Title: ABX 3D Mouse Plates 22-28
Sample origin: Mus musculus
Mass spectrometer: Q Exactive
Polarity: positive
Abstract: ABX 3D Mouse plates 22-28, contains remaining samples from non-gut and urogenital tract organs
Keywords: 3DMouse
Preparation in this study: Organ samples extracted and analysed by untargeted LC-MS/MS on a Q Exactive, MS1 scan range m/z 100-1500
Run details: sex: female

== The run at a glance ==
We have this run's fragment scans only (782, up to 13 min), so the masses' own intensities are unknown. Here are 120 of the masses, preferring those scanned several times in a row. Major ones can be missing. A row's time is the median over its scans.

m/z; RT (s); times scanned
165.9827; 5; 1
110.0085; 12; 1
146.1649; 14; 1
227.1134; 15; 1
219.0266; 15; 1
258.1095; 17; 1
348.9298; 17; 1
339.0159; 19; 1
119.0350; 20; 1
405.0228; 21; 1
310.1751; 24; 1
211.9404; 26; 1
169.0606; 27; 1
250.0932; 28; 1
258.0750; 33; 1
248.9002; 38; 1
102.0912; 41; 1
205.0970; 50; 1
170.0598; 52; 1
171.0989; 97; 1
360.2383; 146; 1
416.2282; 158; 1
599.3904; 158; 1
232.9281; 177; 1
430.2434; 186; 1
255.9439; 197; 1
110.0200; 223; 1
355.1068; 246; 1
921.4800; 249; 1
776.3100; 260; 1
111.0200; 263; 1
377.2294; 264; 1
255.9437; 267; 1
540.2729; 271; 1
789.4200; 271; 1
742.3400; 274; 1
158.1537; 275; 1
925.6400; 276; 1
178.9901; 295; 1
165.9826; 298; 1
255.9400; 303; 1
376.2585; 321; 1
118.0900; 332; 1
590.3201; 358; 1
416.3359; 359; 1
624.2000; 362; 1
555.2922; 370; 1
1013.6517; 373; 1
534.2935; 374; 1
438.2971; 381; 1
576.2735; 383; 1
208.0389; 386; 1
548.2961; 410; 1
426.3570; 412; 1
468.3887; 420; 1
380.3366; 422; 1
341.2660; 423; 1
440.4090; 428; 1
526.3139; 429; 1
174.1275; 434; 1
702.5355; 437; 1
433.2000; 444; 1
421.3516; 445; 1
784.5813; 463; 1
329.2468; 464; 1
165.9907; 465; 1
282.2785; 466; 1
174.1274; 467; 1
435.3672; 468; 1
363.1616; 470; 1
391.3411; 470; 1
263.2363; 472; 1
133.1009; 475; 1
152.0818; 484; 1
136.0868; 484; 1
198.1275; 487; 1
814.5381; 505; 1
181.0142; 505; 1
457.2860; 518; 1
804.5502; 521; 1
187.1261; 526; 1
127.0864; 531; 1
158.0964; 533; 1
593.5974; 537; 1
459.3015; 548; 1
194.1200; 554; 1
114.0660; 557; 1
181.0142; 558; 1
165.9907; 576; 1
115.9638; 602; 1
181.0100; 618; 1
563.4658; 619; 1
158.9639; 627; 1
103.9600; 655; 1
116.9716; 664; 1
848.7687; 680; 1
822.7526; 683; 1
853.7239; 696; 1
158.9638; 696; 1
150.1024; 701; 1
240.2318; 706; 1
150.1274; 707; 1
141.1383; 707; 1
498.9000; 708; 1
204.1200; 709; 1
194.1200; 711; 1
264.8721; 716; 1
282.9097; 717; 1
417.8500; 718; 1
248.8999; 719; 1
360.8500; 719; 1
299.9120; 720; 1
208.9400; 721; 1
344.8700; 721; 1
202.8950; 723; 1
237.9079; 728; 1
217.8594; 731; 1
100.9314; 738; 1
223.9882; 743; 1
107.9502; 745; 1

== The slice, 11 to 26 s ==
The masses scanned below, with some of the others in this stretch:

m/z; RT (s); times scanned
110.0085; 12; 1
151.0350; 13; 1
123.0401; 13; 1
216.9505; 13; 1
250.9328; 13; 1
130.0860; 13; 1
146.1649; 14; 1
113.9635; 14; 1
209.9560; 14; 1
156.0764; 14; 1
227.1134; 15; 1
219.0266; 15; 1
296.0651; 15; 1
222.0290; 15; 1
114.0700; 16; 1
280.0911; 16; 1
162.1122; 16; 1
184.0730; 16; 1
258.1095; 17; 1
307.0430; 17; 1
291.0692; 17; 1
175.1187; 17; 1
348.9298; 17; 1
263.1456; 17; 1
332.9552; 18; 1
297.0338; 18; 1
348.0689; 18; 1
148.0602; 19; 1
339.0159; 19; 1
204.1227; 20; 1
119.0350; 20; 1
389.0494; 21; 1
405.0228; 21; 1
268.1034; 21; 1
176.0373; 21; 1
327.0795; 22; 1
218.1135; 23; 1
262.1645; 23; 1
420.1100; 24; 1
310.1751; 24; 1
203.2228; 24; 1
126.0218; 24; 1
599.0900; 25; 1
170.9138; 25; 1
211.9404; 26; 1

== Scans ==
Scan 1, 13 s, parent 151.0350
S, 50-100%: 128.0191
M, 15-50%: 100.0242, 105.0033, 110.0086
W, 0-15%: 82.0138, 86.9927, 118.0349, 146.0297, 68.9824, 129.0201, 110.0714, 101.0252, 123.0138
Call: Probably not a sample metabolite as such: magnesium adduct ion, MgC5H7N2O2+. (p = 0.79)

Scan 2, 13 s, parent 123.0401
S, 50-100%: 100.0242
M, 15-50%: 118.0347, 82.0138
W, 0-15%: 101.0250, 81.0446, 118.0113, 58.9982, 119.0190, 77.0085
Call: Probably not a sample metabolite as such: magnesium adduct ion, MgC4H7N2O+. (p = 0.89)

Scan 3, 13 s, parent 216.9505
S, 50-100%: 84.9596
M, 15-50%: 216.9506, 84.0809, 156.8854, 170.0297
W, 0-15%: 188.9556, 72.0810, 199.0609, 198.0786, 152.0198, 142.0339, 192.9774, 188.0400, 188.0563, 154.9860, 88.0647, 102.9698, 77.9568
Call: Likely inorganic or metal-containing ion. A better scan would help confirm this. (p = 0.78)

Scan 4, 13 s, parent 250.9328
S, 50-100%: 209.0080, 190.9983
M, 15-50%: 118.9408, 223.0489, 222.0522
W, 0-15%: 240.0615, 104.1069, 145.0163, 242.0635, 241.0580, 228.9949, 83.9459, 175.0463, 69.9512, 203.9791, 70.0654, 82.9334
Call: No annotation.

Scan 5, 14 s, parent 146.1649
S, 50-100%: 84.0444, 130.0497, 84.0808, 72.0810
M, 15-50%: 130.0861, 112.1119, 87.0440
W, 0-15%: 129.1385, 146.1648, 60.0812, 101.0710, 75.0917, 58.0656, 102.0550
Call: Composition C7H20N3+; not identified further. Much of the strong signal is not assigned to this ion.

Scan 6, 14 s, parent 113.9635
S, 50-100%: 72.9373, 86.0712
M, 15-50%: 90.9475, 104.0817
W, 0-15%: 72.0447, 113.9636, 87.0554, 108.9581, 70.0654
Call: Probably not a sample metabolite as such: iron adduct ion, FeC2H4NO+. (p = 0.95)

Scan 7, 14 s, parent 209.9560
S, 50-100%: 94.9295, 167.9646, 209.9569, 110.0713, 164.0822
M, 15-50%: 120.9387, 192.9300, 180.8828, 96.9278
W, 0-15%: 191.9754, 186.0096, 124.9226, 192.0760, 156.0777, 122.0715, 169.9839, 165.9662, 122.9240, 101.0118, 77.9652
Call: Likely inorganic or metal-containing ion. (p = 0.80)

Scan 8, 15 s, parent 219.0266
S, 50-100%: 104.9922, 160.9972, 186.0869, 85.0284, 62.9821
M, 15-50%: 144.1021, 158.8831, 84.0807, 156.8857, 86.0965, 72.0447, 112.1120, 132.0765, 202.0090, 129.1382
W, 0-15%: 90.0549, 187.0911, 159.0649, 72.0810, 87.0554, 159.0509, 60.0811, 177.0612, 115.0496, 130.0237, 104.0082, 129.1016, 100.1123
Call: Fragments with one fitting formula: 115.0496 C4H7N2O2+, 90.0549 C3H8NO2+, 87.0554 C3H7N2O+, 85.0284 C4H5O2+, 72.0447 C3H6NO+. Often a marker: 85.0284 (the acylcarnitine marker); isomers are possible.

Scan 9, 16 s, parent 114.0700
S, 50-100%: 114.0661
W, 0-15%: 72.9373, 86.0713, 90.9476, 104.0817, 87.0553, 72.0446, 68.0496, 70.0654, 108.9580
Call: Unassigned.

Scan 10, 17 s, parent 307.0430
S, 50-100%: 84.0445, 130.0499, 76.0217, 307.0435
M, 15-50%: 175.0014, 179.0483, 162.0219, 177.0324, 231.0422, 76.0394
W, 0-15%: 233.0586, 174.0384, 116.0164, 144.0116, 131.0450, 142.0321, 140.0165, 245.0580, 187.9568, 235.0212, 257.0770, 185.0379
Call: Best ion formula, uncertain: C10H12KN4O5+. Another ion of the same compound would help confirm this. (p = 0.51).
Peak formulas, by exact mass:
- 76.0394 C2H6NO2+
- 84.0445 C4H6NO+
- 130.0499 C5H8NO3+
- 131.0450 C4H7N2O3+
- 175.0014 C5H4KN4O+
- 307.0435 C10H12KN4O5+ precursor

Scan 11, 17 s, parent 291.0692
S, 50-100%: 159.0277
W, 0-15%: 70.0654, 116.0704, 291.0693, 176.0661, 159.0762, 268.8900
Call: [M+Na]+ of C10H12N4O5; a weak lead is Inosine, O=c1nc[nH]c2c1ncn2C1OC(CO)C(O)C1O or something close to it. (p = 0.63). Class: Purine nucleosides.
Chance of each structure for C10H12N4O5 [M+Na]+:
- Inosine, O=c1nc[nH]c2c1ncn2C1OC(CO)C(O)C1O, p=43%
- O=C1N=CN=C2C1C=NN2C1OC(CO)C(O)C1O, p=4%
- 2-(hydroxymethyl)-5-(7H-purin-6-yloxy)oxolane-3,4-diol, OCC1OC(Oc2ncnc3nc[nH]c23)C(O)C1O, p=3%
- none of these, p=50%
Peak formulas, by exact mass:
- 70.0654 C4H8N+
- 116.0704 C5H10NO2+
- 159.0277 C5H4N4NaO+
- 176.0661 C5H10N3O4+
- 291.0693 C10H12N4NaO5+ precursor

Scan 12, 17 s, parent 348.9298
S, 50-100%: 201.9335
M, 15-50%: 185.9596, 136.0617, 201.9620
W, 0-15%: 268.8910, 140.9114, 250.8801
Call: Likely inorganic or metal-containing ion. (p = 0.80)

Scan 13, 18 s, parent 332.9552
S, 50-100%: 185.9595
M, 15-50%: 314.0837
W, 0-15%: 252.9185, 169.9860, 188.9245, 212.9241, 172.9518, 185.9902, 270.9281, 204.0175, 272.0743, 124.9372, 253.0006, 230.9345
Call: Likely inorganic or metal-containing ion. (p = 0.80)

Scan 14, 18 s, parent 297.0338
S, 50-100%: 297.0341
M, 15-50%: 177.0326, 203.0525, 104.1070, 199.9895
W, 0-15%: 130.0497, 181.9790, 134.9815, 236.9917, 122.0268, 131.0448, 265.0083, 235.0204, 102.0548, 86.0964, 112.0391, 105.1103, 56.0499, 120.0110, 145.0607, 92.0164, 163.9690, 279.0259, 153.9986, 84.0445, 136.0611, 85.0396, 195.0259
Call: Neutral losses: CH4O to 265.0083, C6H10O5 to 134.9815. Fragments with one fitting formula: 130.0497 C5H8NO3+, 112.0391 C5H6NO2+, 102.0548 C4H8NO2+, 86.0964 C5H12N+.

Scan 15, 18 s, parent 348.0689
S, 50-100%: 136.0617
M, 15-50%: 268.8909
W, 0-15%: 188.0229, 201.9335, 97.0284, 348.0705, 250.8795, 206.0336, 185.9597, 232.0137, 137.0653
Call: [M+H]+ of C10H14N5O7P; best candidate, uncertain: adenosine 5'-monophosphate, Nc1ncnc2c1ncn2C1OC(COP(=O)(O)O)C(O)C1O. (p = 0.52). Class: Purine nucleotides.
Chance of each structure for C10H14N5O7P [M+H]+:
- adenosine 5'-monophosphate, Nc1ncnc2c1ncn2C1OC(COP(=O)(O)O)C(O)C1O, p=52%
- 2'-Adenylic acid, Nc1ncnc2c1ncn2C1OC(CO)C(O)C1OP(=O)(O)O, p=6%
- 7-(5-O-phosphono-ribofuranosyl)-7H-purin-2-amine, N=c1nc2ncn(C3OC(COP(=O)(O)O)C(O)C3O)c2c[nH]1, p=4%
- none of these, p=38%
Peak formulas, by exact mass:
- 97.0284 C5H5O2+
- 136.0617 C5H6N5+
- 188.0229 C7H9O4P+•
- 348.0705 C10H15N5O7P+ precursor

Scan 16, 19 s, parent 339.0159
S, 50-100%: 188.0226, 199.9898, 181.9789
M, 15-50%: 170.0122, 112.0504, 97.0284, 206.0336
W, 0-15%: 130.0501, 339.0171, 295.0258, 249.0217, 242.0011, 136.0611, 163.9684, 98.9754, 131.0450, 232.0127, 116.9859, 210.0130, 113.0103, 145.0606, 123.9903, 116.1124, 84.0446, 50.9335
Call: Neutral losses: CO2 to 295.0258. Fragments with one fitting formula: 130.0501 C5H8NO3+, 112.0504 C4H6N3O+, 97.0284 C5H5O2+.

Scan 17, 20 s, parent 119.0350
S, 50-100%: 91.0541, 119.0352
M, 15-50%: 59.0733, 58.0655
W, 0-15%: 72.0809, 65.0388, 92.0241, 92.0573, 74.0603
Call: Composition C5H3N4+; not identified further. Another ion of the same compound would help confirm this.

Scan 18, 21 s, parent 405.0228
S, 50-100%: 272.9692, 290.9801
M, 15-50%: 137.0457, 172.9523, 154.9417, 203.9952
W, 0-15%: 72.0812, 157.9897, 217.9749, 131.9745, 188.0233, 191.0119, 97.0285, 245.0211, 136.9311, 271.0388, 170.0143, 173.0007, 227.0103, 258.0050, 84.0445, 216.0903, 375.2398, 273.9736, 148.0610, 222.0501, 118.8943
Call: Fragments with one fitting formula: 137.0457 C5H5N4O+, 97.0285 C5H5O2+, 72.0812 C4H10N+.

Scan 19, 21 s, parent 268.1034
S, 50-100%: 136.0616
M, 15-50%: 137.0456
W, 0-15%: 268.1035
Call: [M+H]+ of C10H13N5O4; a weak lead is Adenosine, Nc1ncnc2c1ncn2C1OC(CO)C(O)C1O or something close to it. (p = 0.57). Class: Purine nucleosides.
Chance of each structure for C10H13N5O4 [M+H]+:
- Adenosine, Nc1ncnc2c1ncn2C1OC(CO)C(O)C1O, p=38%
- 2-(hydroxymethyl)-5-(2-imino-1H-purin-9-yl)oxolane-3,4-diol, N=c1nc2c(c[nH]1)ncn2C1OC(CO)C(O)C1O, p=6%
- 2-(6-aminopurin-9-yl)-5-methoxyoxolane-3,4-diol, COC1OC(n2cnc3c(N)ncnc32)C(O)C1O, p=5%
- 2-(6-aminopurin-9-yl)oxane-3,4,5-triol, Nc1ncnc2c1ncn2C1OCC(O)C(O)C1O, p=4%
- none of these, p=47%
Peak formulas, by exact mass:
- 136.0616 C5H6N5+
- 137.0456 C5H5N4O+
- 268.1035 C10H14N5O4+ precursor

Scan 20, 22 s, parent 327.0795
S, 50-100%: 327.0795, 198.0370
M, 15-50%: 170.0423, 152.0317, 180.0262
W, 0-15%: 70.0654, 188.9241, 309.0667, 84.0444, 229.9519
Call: Likely spaglumic acid, CC(=O)NC(CC(=O)O)C(=O)NC(CCC(=O)O)C(=O)O or a close isomer (C11H16N2O8, [M+Na]+). (p = 0.82).
Peak formulas, by exact mass:
- 70.0654 C4H8N+
- 152.0317 C5H7NNaO3+
- 170.0423 C5H9NNaO4+
- 180.0262 C6H7NNaO4+
- 198.0370 C6H9NNaO5+
- 327.0795 C11H16N2NaO8+ precursor

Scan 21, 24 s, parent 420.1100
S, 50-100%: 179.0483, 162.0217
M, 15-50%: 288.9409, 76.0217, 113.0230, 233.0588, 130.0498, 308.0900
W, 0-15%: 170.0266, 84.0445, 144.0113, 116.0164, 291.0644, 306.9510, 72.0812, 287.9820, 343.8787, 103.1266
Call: Fragments with one fitting formula: 130.0498 C5H8NO3+, 113.0230 C5H5O3+, 84.0445 C4H6NO+.

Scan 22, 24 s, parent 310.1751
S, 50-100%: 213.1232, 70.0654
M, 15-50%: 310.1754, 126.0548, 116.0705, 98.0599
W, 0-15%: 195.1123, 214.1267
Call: Likely Pro-Pro-Pro, O=C(O)C1CCCN1C(=O)C1CCCN1C(=O)C1CCCN1 or a close isomer (C15H23N3O4, [M+H]+). (p = 0.79). Class: Polypeptides.
Peak formulas, by exact mass:
- 70.0654 C4H8N+
- 98.0599 C5H8NO+
- 116.0705 C5H10NO2+
- 126.0548 C6H8NO2+
- 195.1123 C10H15N2O2+
- 213.1232 C10H17N2O3+ (C5H7NO lost)
- 310.1754 C15H24N3O4+ precursor

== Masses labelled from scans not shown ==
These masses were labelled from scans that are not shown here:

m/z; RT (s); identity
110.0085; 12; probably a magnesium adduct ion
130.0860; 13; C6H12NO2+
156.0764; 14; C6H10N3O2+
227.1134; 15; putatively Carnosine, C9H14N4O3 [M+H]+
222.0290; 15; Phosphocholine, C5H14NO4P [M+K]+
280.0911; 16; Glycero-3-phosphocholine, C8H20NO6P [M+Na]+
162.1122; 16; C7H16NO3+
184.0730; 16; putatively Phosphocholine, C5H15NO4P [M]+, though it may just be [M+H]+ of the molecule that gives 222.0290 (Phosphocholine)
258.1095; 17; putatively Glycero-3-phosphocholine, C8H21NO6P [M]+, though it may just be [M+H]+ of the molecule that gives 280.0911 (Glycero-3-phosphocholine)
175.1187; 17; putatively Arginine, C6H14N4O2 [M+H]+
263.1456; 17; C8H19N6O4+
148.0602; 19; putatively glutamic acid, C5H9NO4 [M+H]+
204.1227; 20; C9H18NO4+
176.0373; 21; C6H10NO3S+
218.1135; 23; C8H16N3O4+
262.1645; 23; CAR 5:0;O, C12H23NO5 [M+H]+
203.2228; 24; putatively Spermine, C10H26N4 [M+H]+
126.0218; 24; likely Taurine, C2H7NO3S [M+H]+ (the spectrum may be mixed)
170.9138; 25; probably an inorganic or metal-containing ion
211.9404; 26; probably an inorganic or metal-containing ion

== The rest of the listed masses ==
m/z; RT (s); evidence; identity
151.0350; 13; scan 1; probably a magnesium adduct ion
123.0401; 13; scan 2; probably a magnesium adduct ion
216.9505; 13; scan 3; probably an inorganic or metal-containing ion
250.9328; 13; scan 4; not assigned
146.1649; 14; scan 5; probably C7H20N3+ (the spectrum may be mixed)
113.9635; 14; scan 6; probably an iron adduct ion
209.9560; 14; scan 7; probably an inorganic or metal-containing ion
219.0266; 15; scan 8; not assigned
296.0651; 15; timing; probably [M+K]+ of the molecule that gives 280.0911 (Glycero-3-phosphocholine)
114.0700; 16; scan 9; not assigned
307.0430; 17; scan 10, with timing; probably [M+K]+ of the molecule that gives 291.0692 (tentatively Inosine or an isomer)
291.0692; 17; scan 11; tentatively Inosine or an isomer, C10H12N4O5 [M+Na]+
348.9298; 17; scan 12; probably an inorganic or metal-containing ion
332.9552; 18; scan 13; probably an inorganic or metal-containing ion
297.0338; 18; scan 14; not assigned
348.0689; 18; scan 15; tentatively adenosine 5'-monophosphate, C10H14N5O7P [M+H]+
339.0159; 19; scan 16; not assigned
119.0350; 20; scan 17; probably C5H3N4+
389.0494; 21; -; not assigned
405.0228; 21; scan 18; not assigned
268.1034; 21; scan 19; tentatively Adenosine or an isomer, C10H13N5O4 [M+H]+
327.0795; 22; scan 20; likely spaglumic acid or an isomer, C11H16N2O8 [M+Na]+
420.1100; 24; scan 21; not assigned
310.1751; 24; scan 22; likely Pro-Pro-Pro or an isomer, C15H23N3O4 [M+H]+
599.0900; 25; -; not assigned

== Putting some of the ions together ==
- At 16 s, 2 masses probably come from one molecule, Glycero-3-phosphocholine (C8H20NO6P): 280.0911 [M+Na]+ and 296.0651 [M+K]+.
- At 17 s, 2 masses probably come from one molecule, tentatively Inosine or an isomer (C10H12N4O5): 291.0692 [M+Na]+ and 307.0430 [M+K]+.